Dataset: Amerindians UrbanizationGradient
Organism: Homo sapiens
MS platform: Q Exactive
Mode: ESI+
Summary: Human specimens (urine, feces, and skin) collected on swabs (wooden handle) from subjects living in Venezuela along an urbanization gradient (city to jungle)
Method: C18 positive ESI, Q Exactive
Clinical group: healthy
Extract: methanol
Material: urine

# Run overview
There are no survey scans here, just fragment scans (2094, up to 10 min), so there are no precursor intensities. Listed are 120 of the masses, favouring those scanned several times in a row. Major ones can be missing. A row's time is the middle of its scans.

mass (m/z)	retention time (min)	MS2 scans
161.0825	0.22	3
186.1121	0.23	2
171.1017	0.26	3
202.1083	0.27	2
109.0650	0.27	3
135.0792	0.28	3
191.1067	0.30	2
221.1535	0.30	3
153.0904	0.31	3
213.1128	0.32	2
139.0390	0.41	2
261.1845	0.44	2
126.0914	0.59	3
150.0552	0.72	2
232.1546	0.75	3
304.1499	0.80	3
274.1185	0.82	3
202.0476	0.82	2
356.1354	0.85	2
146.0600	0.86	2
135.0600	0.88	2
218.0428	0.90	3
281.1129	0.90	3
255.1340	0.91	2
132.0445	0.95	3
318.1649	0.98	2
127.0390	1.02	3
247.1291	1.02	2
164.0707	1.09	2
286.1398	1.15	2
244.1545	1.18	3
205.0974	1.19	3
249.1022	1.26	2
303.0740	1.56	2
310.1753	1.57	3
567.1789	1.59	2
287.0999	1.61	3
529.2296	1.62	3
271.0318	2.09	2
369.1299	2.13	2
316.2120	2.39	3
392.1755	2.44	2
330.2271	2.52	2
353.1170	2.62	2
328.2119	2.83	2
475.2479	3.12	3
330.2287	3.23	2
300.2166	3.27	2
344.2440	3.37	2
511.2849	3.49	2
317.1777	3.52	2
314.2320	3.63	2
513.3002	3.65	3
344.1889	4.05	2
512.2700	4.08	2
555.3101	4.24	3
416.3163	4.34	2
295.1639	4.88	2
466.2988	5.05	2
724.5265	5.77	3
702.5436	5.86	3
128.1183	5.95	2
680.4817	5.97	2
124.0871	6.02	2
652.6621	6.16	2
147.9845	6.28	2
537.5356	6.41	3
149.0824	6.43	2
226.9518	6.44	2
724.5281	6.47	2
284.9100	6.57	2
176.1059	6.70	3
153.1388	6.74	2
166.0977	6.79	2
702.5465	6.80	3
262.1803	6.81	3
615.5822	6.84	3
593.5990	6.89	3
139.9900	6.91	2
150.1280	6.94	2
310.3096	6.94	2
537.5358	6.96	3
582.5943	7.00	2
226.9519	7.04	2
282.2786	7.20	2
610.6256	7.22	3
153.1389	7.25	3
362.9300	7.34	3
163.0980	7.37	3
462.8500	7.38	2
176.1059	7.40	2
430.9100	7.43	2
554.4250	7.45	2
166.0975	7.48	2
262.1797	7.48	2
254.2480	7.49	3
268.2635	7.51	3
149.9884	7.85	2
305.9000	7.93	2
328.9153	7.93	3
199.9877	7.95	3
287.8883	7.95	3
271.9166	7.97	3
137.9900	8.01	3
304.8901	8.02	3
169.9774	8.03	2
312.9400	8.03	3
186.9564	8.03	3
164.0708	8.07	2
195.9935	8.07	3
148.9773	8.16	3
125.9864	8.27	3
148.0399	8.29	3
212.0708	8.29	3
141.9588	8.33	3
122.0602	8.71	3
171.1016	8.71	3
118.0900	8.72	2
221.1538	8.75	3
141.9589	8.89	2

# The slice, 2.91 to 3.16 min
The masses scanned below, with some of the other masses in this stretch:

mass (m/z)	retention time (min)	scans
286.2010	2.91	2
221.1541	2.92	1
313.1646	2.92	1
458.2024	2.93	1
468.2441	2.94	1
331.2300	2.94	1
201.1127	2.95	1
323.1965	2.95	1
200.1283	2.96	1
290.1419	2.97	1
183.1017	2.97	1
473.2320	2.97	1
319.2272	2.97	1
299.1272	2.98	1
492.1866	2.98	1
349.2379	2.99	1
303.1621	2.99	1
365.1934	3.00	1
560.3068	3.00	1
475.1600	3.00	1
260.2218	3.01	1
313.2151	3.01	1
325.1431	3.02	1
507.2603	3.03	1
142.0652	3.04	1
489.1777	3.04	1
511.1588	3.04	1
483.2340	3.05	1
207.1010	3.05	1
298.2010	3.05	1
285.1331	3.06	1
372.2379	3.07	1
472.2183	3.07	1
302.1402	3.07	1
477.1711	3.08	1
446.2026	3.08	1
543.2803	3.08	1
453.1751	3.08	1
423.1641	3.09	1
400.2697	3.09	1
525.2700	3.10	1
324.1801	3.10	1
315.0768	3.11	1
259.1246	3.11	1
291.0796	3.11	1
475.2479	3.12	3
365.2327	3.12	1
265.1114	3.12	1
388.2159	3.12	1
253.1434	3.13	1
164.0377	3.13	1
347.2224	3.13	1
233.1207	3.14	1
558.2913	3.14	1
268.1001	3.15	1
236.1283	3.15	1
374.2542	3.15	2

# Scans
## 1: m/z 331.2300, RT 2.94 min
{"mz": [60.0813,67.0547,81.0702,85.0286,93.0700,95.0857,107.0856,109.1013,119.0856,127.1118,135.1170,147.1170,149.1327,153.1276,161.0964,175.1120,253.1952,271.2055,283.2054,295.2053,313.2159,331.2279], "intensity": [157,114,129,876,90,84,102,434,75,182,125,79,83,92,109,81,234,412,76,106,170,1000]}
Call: Low-mass fragments fit 153.1276 C10H17O+, 127.1118 C8H15O+, 119.0856 C9H11+, 109.1013 C8H13+, 107.0856 C8H11+, 95.0857 C7H11+, 93.0700 C7H9+, 85.0286 C4H5O2+, 81.0702 C6H9+, 67.0547 C5H7+, 60.0813 C3H10N+. Commonly read as 85.0286 (the acylcarnitine marker), though other structures fit. No confident formula. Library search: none.

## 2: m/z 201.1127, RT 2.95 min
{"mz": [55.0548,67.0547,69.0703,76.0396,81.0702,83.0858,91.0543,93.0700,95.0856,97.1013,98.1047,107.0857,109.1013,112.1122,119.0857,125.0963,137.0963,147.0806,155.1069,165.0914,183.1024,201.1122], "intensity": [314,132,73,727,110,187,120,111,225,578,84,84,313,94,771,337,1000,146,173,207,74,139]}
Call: Ion C10H17O4+, likely [M+H]+ of C10H16O4; structure open.
Peak assignments:
55.0548: C4H7+
67.0547: C5H7+
69.0703: C5H9+
81.0702: C6H9+
83.0858: C6H11+
91.0543: C7H7+
93.0700: C7H9+
95.0856: C7H11+
97.1013: C7H13+
107.0857: C8H11+ (C2H6O4 lost)
109.1013: C8H13+ (C2H4O4 lost)
119.0857: C9H11+
125.0963: C8H13O+ (C2H4O3 lost)
137.0963: C9H13O+ (CH2O2 + H2O lost)
147.0806: C10H11O+ (3 H2O lost)
155.1069: C9H15O2+ (CH2O2 lost)
165.0914: C10H13O2+ (2 H2O lost)
183.1024: C10H15O3+ (H2O lost)
201.1122: C10H17O4+ precursor

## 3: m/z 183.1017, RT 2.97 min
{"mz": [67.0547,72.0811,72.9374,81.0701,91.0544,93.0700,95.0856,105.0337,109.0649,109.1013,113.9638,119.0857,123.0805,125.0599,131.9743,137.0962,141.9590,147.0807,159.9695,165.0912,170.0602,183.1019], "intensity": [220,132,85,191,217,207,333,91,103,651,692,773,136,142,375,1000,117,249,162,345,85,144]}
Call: Appears at about the same time as scan 2, and the two masses fit one molecule, C10H16O4, as [M+H]+ there and [M+H-H2O]+ here. The ion is then C10H15O3+.
Peak assignments:
67.0547: C5H7+
81.0701: C6H9+
91.0544: C7H7+ (C3H8O3 lost)
93.0700: C7H9+ (C3H6O3 lost)
95.0856: C7H11+ (C3H4O3 lost)
105.0337: C7H5O+
109.0649: C7H9O+ (C3H6O2 lost)
109.1013: C8H13+ (C2H2O3 lost)
119.0857: C9H11+ (CH2O2 + H2O lost)
123.0805: C8H11O+ (C2H4O2 lost)
125.0599: C7H9O2+ (C3H6O lost)
137.0962: C9H13O+ (CH2O2 lost)
147.0807: C10H11O+ (2 H2O lost)
165.0912: C10H13O2+ (H2O lost)
183.1019: C10H15O3+ precursor

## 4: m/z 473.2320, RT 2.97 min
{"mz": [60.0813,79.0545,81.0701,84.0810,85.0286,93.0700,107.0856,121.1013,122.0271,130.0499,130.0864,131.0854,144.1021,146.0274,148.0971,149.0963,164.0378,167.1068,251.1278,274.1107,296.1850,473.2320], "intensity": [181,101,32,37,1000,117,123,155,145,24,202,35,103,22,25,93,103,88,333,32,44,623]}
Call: Best ion formula, uncertain: C22H37N2O7S+.
Peak assignments:
60.0813: C3H10N+
79.0545: C6H7+
85.0286: C4H5O2+
93.0700: C7H9+
107.0856: C8H11+
121.1013: C9H13+
122.0271: C3H8NO2S+
130.0864: C6H12NO2+
144.1021: C7H14NO2+
149.0963: C10H13O+
164.0378: C5H10NO3S+
167.1068: C10H15O2+
251.1278: C14H19O4+
296.1850: C16H26NO4+
473.2320: C22H37N2O7S+ precursor
Candidates for C22H36N2O7S [M+H]+, with the chance of each:
CCC=CCC=CC(CC(=O)OC(CC(=O)[O-])C[N+](C)(C)C)SCC(NC(C)=O)C(=O)O (in silico), p=13%
something else, p=87%

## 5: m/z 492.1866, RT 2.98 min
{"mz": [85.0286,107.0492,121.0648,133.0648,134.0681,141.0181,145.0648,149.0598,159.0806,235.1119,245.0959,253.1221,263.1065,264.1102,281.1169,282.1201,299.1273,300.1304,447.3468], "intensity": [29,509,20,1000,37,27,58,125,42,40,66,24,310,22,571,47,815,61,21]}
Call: [M+NH4]+ of C24H26O10; a weak lead is Enterolactone 3''-glucuronide, O=C1OCC(Cc2cccc(OC3OC(C(=O)O)C(O)C(O)C3O)c2)C1Cc1cccc(O)c1 or something close to it. Class: Lignan glycosides.
Peak assignments:
107.0492: C7H7O+
133.0648: C9H9O+
145.0648: C10H9O+
149.0598: C9H9O2+
159.0806: C11H11O+
235.1119: C17H15O+
245.0959: C18H13O+
263.1065: C18H15O2+
281.1169: C18H17O3+
299.1273: C18H19O4+
Candidates for C24H26O10 [M+NH4]+, with the chance of each:
Enterolactone 3''-glucuronide, O=C1OCC(Cc2cccc(OC3OC(C(=O)O)C(O)C(O)C3O)c2)C1Cc1cccc(O)c1, p=26%
Enterolactone 3'-glucuronide, O=C1OCC(Cc2cccc(O)c2)C1Cc1cccc(OC2OC(C(=O)O)C(O)C(O)C2O)c1, p=24%
something else, p=50%

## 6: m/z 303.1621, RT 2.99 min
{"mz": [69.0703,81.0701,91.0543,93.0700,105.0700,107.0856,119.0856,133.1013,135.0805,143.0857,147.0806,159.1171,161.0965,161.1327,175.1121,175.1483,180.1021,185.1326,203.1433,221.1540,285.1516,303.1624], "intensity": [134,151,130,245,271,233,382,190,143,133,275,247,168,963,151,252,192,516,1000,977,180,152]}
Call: Precursor loses H2O to 285.1516. Formula candidates: C15H27O4S+, score 0.87. Top candidate: [M+H]+ of C15H26O4S. Assuming C15H27O4S+: assigned product ions: 285.1516 C15H25O3S+, 221.1540 C14H21O2+, 203.1433 C14H19O+, 185.1326 C14H17+, 175.1483 C13H19+, 175.1121 C12H15O+, 161.1327 C12H17+, 161.0965 C11H13O+, 159.1171 C12H15+, 147.0806 C10H11O+, 143.0857 C11H11+, 135.0805 C9H11O+, 133.1013 C10H13+, 119.0856 C9H11+, 107.0856 C8H11+, 105.0700 C8H9+, 93.0700 C7H9+, 91.0543 C7H7+, 81.0701 C6H9+, 69.0703 C5H9+. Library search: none.

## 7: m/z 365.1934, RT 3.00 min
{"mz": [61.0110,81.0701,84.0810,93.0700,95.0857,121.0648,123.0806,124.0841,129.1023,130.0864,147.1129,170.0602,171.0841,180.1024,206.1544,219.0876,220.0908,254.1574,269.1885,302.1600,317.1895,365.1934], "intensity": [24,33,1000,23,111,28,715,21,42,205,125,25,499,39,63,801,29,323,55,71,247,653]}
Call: Ion C16H33N2O3S2+, likely [M+H]+ of C16H32N2O3S2; structure open.
Peak assignments:
84.0810: C5H10N+
95.0857: C7H11+
123.0806: C8H11O+
129.1023: C6H13N2O+
130.0864: C6H12NO2+
147.1129: C6H15N2O2+
171.0841: C9H15OS+
206.1544: C13H20NO+
219.0876: C10H19OS2+
254.1574: C14H24NOS+
302.1600: C15H28NOS2+ (CH5NO2 lost)
317.1895: C15H29N2O3S+ (CH4S lost)
365.1934: C16H33N2O3S2+ precursor
Candidates for C16H32N2O3S2 [M+H]+, with the chance of each:
CSCCC(CCCCC(=O)NCCCCC(N)C(=O)O)SC (in silico), p=18%
something else, p=82%

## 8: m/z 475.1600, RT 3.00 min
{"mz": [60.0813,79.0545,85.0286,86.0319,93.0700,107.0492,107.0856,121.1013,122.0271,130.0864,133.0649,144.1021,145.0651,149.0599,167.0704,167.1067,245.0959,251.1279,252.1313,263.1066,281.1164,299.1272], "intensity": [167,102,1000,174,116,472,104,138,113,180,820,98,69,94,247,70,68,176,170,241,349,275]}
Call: Appears at about the same time as scan 5, and together they fit one molecule, C24H26O10, as [M+NH4]+ there and [M+H]+ here. The ion is then C24H27O10+.
Peak assignments:
79.0545: C6H7+
85.0286: C4H5O2+
93.0700: C7H9+
107.0492: C7H7O+
107.0856: C8H11+
121.1013: C9H13+
133.0649: C9H9O+
145.0651: C10H9O+
149.0599: C9H9O2+
167.0704: C9H11O3+
167.1067: C10H15O2+
245.0959: C18H13O+
251.1279: C14H19O4+
263.1066: C18H15O2+
281.1164: C18H17O3+
299.1272: C18H19O4+
Candidates for C24H26O10 [M+H]+, with the chance of each:
Enterolactone 3''-glucuronide, O=C1OCC(Cc2cccc(OC3OC(C(=O)O)C(O)C(O)C3O)c2)C1Cc1cccc(O)c1, p=12%
Enterolactone 3'-glucuronide, O=C1OCC(Cc2cccc(O)c2)C1Cc1cccc(OC2OC(C(=O)O)C(O)C(O)C2O)c1, p=10%
something else, p=78%

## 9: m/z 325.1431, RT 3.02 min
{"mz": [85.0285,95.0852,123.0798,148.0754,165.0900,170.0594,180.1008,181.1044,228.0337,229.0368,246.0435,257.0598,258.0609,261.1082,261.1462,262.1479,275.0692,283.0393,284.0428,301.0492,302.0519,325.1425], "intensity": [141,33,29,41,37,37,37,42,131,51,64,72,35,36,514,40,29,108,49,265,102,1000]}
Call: Best ion formula, uncertain: C20H21O4+. The call may need more than this one scan.

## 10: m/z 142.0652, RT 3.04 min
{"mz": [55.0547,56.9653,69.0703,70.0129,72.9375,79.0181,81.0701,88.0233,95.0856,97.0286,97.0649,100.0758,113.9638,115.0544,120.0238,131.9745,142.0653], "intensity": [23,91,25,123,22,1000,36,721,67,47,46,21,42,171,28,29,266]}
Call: Composition C10H8N+; not identified further. May be an in-source fragment. Some main peaks are unassigned, so the spectrum may be mixed.

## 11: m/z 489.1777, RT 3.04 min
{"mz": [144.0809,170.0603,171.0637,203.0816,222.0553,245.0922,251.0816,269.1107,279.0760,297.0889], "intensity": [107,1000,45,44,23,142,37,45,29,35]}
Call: Best ion formula, uncertain: C26H25N4O6+.
Peak assignments:
144.0809: C10H10N+
170.0603: C11H8NO+
203.0816: C11H11N2O2+
245.0922: C13H13N2O3+

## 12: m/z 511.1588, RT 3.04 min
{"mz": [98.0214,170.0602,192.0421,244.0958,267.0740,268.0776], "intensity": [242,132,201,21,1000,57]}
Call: Best ion formula, uncertain: C26H24N4NaO6+.
Peak assignments:
98.0214: C2H5NNaO2+
170.0602: C11H8NO+
192.0421: C11H7NNaO+

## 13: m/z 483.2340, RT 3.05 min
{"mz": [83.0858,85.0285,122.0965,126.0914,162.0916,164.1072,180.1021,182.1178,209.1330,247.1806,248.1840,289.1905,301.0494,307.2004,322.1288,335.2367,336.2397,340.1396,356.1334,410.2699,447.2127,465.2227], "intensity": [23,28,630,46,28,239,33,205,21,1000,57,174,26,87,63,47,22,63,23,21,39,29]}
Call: Formula candidates: C23H35N2O9+, score 0.77. Top candidate: [M+H]+ of C23H34N2O9. Assuming C23H35N2O9+: peaks explained: 340.1396 C16H22NO7+, 322.1288 C16H20NO6+, 289.1905 C17H25N2O2+, 247.1806 C15H23N2O+, 182.1178 C10H16NO2+, 164.1072 C10H14NO+, 126.0914 C7H12NO+, 122.0965 C8H12N+. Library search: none.

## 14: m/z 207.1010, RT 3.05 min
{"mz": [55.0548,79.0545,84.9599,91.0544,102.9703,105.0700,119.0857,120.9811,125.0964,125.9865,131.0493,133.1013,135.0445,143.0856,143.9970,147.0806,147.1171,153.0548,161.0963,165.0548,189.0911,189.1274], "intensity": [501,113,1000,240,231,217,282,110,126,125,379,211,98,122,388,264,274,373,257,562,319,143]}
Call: Composition C12H15O3+; not identified further.
Peak assignments:
55.0548: C4H7+
79.0545: C6H7+
91.0544: C7H7+
105.0700: C8H9+
119.0857: C9H11+ (C3H4O3 lost)
125.0964: C8H13O+ (C4H2O2 lost)
131.0493: C9H7O+ (C3H8O2 lost)
133.1013: C10H13+ (C2H2O3 lost)
135.0445: C8H7O2+ (C4H8O lost)
143.0856: C11H11+ (CH2O2 + H2O lost)
147.0806: C10H11O+ (C2H4O2 lost)
153.0548: C8H9O3+ (C4H6 lost)
161.0963: C11H13O+ (CH2O2 lost)
165.0548: C9H9O3+ (C3H6 lost)
189.0911: C12H13O2+ (H2O lost)

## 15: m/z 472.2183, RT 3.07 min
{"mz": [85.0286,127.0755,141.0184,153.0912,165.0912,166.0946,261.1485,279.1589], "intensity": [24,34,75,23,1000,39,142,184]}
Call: Likely alpha-CEHC glucuronide, Cc1c(C)c2c(c(C)c1OC1OC(C(=O)O)C(O)C(O)C1O)CCC(C)(CCC(=O)O)O2 or a close isomer (C22H30O10, [M+NH4]+). Class: Organooxygen compounds.
Peak assignments:
141.0184: C6H5O4+
165.0912: C10H13O2+
261.1485: C16H21O3+
279.1589: C16H23O4+
Candidates for C22H30O10 [M+NH4]+, with the chance of each:
alpha-CEHC glucuronide, Cc1c(C)c2c(c(C)c1OC1OC(C(=O)O)C(O)C(O)C1O)CCC(C)(CCC(=O)O)O2, p=36%
something else, p=64%

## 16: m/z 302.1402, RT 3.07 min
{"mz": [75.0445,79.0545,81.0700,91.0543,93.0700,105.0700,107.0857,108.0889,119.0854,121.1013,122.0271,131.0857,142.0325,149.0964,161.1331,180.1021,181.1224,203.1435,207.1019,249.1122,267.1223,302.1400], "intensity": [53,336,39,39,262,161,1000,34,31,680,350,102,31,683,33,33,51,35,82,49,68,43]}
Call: Low-mass fragments fit 149.0964 C10H13O+, 131.0857 C10H11+, 121.1013 C9H13+, 107.0857 C8H11+, 105.0700 C8H9+, 93.0700 C7H9+, 79.0545 C6H7+, 75.0445 C3H7O2+. Formula candidates: C17H20NO4+, score 0.11. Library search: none.

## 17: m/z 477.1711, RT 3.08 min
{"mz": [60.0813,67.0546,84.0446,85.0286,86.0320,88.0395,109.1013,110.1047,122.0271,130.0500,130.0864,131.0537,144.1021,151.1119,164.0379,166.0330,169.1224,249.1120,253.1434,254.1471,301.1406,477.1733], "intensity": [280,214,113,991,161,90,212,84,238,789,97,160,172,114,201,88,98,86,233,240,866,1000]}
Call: Best ion formula, uncertain: C22H30NaO10+. This scan alone may not settle the call.
Peak assignments:
67.0546: C5H7+
85.0286: C4H5O2+
109.1013: C8H13+
151.1119: C10H15O+
169.1224: C10H17O2+
249.1120: C14H17O4+
253.1434: C14H21O4+
301.1406: C16H22NaO4+
477.1733: C22H30NaO10+ precursor

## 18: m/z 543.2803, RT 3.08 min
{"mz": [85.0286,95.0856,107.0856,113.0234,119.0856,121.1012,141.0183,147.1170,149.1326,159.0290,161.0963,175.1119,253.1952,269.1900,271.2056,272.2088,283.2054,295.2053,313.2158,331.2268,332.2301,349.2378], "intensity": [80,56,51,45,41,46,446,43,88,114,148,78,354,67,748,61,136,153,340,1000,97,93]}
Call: Ion C27H43O11+, likely [M+H]+ of C27H42O11; structure open.
Peak assignments:
85.0286: C4H5O2+
95.0856: C7H11+
107.0856: C8H11+
113.0234: C5H5O3+
119.0856: C9H11+
121.1012: C9H13+
141.0183: C6H5O4+
147.1170: C11H15+
149.1326: C11H17+
159.0290: C6H7O5+
161.0963: C11H13O+
175.1119: C12H15O+
253.1952: C19H25+
269.1900: C19H25O+
271.2056: C19H27O+
283.2054: C20H27O+
295.2053: C21H27O+
313.2158: C21H29O2+
331.2268: C21H31O3+
349.2378: C21H33O4+
Candidates for C27H42O11 [M+H]+, with the chance of each:
CC12CCC(OC3OC(C(=O)O)C(O)C(O)C3O)CC1CCC1C2C(=O)CC2(C)C1CCC2(O)C(O)CO, p=23%
Cortolone-3-glucuronide, CC12CC(OC3OC(C(=O)O)C(O)C(O)C3O)CCC1CCC1C2C(=O)CC2(C)C1CCC2(O)C(O)CO, p=13%
CC12CCC(O)CC1CCC1C2C(O)CC2(C)C1CCC2(O)C(=O)COC1OC(C(=O)O)C(O)C(O)C1O, p=5%
something else, p=59%

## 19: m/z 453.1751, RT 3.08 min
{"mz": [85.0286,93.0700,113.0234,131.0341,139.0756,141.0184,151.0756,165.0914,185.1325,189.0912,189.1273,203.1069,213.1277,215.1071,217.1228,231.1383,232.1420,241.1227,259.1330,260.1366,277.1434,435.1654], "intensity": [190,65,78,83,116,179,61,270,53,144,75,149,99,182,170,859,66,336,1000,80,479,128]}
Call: Ion C22H29O10+, likely [M+H]+ of C22H28O10; structure open.
Peak assignments:
85.0286: C4H5O2+
93.0700: C7H9+
113.0234: C5H5O3+
131.0341: C5H7O4+
139.0756: C8H11O2+
141.0184: C6H5O4+
151.0756: C9H11O2+
165.0914: C10H13O2+
185.1325: C14H17+
189.0912: C12H13O2+
189.1273: C13H17O+
203.1069: C13H15O2+
213.1277: C15H17O+
215.1071: C14H15O2+
217.1228: C14H17O2+
231.1383: C15H19O2+
241.1227: C16H17O2+
259.1330: C16H19O3+
277.1434: C16H21O4+
435.1654: C22H27O9+ (H2O lost)

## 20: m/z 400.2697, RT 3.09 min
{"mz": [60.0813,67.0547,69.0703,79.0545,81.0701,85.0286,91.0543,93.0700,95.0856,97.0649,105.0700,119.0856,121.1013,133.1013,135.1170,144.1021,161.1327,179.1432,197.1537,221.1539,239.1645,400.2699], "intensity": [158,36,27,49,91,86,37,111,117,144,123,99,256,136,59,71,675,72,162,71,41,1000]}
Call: Tentatively the lipid CAR 14:2;O2 (C21H37NO6, [M+H]+).
Peak assignments:
60.0813: C3H10N+
67.0547: C5H7+
69.0703: C5H9+
79.0545: C6H7+
81.0701: C6H9+
85.0286: C4H5O2+
91.0543: C7H7+
93.0700: C7H9+
95.0856: C7H11+
97.0649: C6H9O+
105.0700: C8H9+
119.0856: C9H11+
121.1013: C9H13+
133.1013: C10H13+
135.1170: C10H15+
144.1021: C7H14NO2+
161.1327: C12H17+
179.1432: C12H19O+
197.1537: C12H21O2+
221.1539: C14H21O2+
239.1645: C14H23O3+
400.2699: C21H38NO6+ precursor

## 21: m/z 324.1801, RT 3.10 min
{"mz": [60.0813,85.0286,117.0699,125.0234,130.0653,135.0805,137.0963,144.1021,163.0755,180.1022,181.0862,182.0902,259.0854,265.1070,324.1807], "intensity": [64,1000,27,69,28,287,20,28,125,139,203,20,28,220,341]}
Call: Ion C17H26NO5+, likely [M+H]+ of C17H25NO5; structure open.
Peak assignments:
60.0813: C3H10N+
85.0286: C4H5O2+
125.0234: C6H5O3+
135.0805: C9H11O+
163.0755: C10H11O2+
180.1022: C10H14NO2+
181.0862: C10H13O3+
265.1070: C14H17O5+ (C3H9N lost)
324.1807: C17H26NO5+ precursor

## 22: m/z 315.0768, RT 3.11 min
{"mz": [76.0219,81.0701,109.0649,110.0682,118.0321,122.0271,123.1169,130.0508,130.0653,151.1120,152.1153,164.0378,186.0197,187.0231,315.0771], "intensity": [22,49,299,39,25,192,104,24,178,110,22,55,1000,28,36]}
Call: Low-mass fragments fit 130.0653 C9H8N+, 109.0649 C7H9O+. Commonly read as 130.0653 (indole methylene), though other structures fit. Formula candidates: C11H15N4O5S+, score 0.08. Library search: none.

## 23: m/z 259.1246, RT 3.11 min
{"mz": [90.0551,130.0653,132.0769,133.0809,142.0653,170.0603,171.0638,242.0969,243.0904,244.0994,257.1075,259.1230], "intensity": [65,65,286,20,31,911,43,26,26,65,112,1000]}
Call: Best ion formula, uncertain: C18H15N2+. This scan alone may not settle the call. Some main peaks are unassigned, so the spectrum may be mixed.

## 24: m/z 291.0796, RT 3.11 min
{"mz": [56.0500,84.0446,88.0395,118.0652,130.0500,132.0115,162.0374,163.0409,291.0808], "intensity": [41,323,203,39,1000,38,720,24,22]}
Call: Ion C14H15N2O3S+, likely [M+H]+ of C14H14N2O3S; structure open. Class: Carboxylic acids and derivatives.
Peak assignments:
56.0500: C3H6N+
84.0446: C4H6NO+
88.0395: C3H6NO2+
130.0500: C5H8NO3+
162.0374: C9H8NS+
291.0808: C14H15N2O3S+ precursor
Candidates for C14H14N2O3S [M+H]+, with the chance of each:
2-acetamido-3-quinolin-4-ylsulfanylpropanoic acid, CC(=O)NC(CSc1ccnc2ccccc12)C(=O)O, p=11%
2-acetamido-3-quinolin-2-ylsulfanylpropanoic acid, CC(=O)NC(CSc1ccc2ccccc2n1)C(=O)O, p=11%
something else, p=78%

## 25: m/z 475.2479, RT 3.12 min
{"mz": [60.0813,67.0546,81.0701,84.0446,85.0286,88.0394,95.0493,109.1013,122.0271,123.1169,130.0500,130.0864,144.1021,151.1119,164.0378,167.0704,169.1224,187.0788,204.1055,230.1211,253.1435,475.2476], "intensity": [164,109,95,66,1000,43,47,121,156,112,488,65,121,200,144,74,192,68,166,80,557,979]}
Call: Best ion formula, uncertain: C22H39N2O7S+.
Peak assignments:
60.0813: C3H10N+
67.0546: C5H7+
81.0701: C6H9+
84.0446: C4H6NO+
85.0286: C4H5O2+
88.0394: C3H6NO2+
95.0493: C6H7O+
109.1013: C8H13+
122.0271: C3H8NO2S+
123.1169: C9H15+
130.0500: C5H8NO3+
130.0864: C6H12NO2+
144.1021: C7H14NO2+
151.1119: C10H15O+
164.0378: C5H10NO3S+
167.0704: C9H11O3+
169.1224: C10H17O2+
187.0788: C9H15O2S+
204.1055: C9H18NO2S+
230.1211: C11H20NO2S+
253.1435: C14H21O4+
475.2476: C22H39N2O7S+ precursor

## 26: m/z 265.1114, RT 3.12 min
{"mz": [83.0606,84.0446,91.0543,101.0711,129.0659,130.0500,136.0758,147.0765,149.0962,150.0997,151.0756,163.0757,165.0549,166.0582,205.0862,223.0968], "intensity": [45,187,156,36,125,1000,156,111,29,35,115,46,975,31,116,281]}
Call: Best ion formula, uncertain: C11H21O5S+. This ion alone may not settle the call. Some main peaks are unassigned, so the spectrum may be mixed.

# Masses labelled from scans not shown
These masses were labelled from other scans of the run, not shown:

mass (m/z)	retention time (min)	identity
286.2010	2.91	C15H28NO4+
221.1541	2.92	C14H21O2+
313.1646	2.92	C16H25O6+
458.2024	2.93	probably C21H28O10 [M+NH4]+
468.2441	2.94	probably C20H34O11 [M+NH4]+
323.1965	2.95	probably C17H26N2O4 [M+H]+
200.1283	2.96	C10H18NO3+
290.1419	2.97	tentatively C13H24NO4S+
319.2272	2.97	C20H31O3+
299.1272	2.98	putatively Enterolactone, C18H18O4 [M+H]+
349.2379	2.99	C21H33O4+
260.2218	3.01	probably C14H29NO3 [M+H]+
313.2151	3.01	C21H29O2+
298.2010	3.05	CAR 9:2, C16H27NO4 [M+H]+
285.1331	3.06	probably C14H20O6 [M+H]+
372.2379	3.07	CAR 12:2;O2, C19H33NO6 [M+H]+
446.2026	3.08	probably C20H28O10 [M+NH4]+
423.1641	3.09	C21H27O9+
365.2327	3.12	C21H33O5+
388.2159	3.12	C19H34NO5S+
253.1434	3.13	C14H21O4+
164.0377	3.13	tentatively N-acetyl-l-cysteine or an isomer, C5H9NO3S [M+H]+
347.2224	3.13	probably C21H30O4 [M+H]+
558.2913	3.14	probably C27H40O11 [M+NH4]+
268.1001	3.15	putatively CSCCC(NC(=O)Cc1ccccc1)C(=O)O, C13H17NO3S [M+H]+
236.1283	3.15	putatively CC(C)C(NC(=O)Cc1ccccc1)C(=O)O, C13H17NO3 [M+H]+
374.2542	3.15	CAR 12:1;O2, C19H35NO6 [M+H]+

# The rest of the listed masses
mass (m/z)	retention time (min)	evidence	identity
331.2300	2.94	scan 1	unlabelled
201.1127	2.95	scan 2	probably C10H16O4 [M+H]+
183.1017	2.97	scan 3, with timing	probably [M+H-H2O]+ of the molecule that gives 201.1127 (C10H16O4)
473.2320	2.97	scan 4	tentatively C22H37N2O7S+
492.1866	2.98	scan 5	tentatively Enterolactone 3''-glucuronide or an isomer, C24H26O10 [M+NH4]+
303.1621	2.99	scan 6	unlabelled
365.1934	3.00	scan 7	probably C16H32N2O3S2 [M+H]+
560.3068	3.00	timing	probably [M+NH4]+ of the molecule that gives 543.2803 (C27H42O11)
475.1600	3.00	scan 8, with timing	probably [M+H]+ of the molecule that gives 492.1866 (tentatively Enterolactone 3''-glucuronide or an isomer)
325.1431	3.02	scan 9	tentatively C20H21O4+
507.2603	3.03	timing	probably [M+H-2H2O]+ of the molecule that gives 543.2803 (C27H42O11)
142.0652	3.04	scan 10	probably C10H8N+ (the spectrum may be mixed)
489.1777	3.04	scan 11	tentatively C26H25N4O6+
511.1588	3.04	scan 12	tentatively C26H24N4NaO6+
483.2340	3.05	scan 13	unlabelled
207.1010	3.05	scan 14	C12H15O3+
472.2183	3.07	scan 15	likely alpha-CEHC glucuronide or an isomer, C22H30O10 [M+NH4]+
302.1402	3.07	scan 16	unlabelled
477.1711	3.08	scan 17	tentatively C22H30NaO10+
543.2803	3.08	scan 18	probably C27H42O11 [M+H]+
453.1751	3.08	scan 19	probably C22H28O10 [M+H]+
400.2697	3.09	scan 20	tentatively CAR 14:2;O2, C21H37NO6 [M+H]+
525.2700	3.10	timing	probably [M+H-H2O]+ of the molecule that gives 543.2803 (C27H42O11)
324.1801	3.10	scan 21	probably C17H25NO5 [M+H]+
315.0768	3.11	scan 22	unlabelled
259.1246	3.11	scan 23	tentatively C18H15N2+ (the spectrum may be mixed)
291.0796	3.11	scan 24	probably C14H14N2O3S [M+H]+
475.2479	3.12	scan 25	tentatively C22H39N2O7S+
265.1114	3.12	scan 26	tentatively C11H21O5S+ (the spectrum may be mixed)
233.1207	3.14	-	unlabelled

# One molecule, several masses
- At 2.95 min, 2 masses probably come from one molecule, C10H16O4: 201.1127 [M+H]+ and 183.1017 [M+H-H2O]+.
- At 2.98 min, 2 masses probably come from one molecule, tentatively Enterolactone 3''-glucuronide or an isomer (C24H26O10): 492.1866 [M+NH4]+ and 475.1600 [M+H]+.
- At 3.08 min, 4 masses probably come from one molecule, C27H42O11: 543.2803 [M+H]+, 560.3068 [M+NH4]+, 525.2700 [M+H-H2O]+ and 507.2603 [M+H-2H2O]+.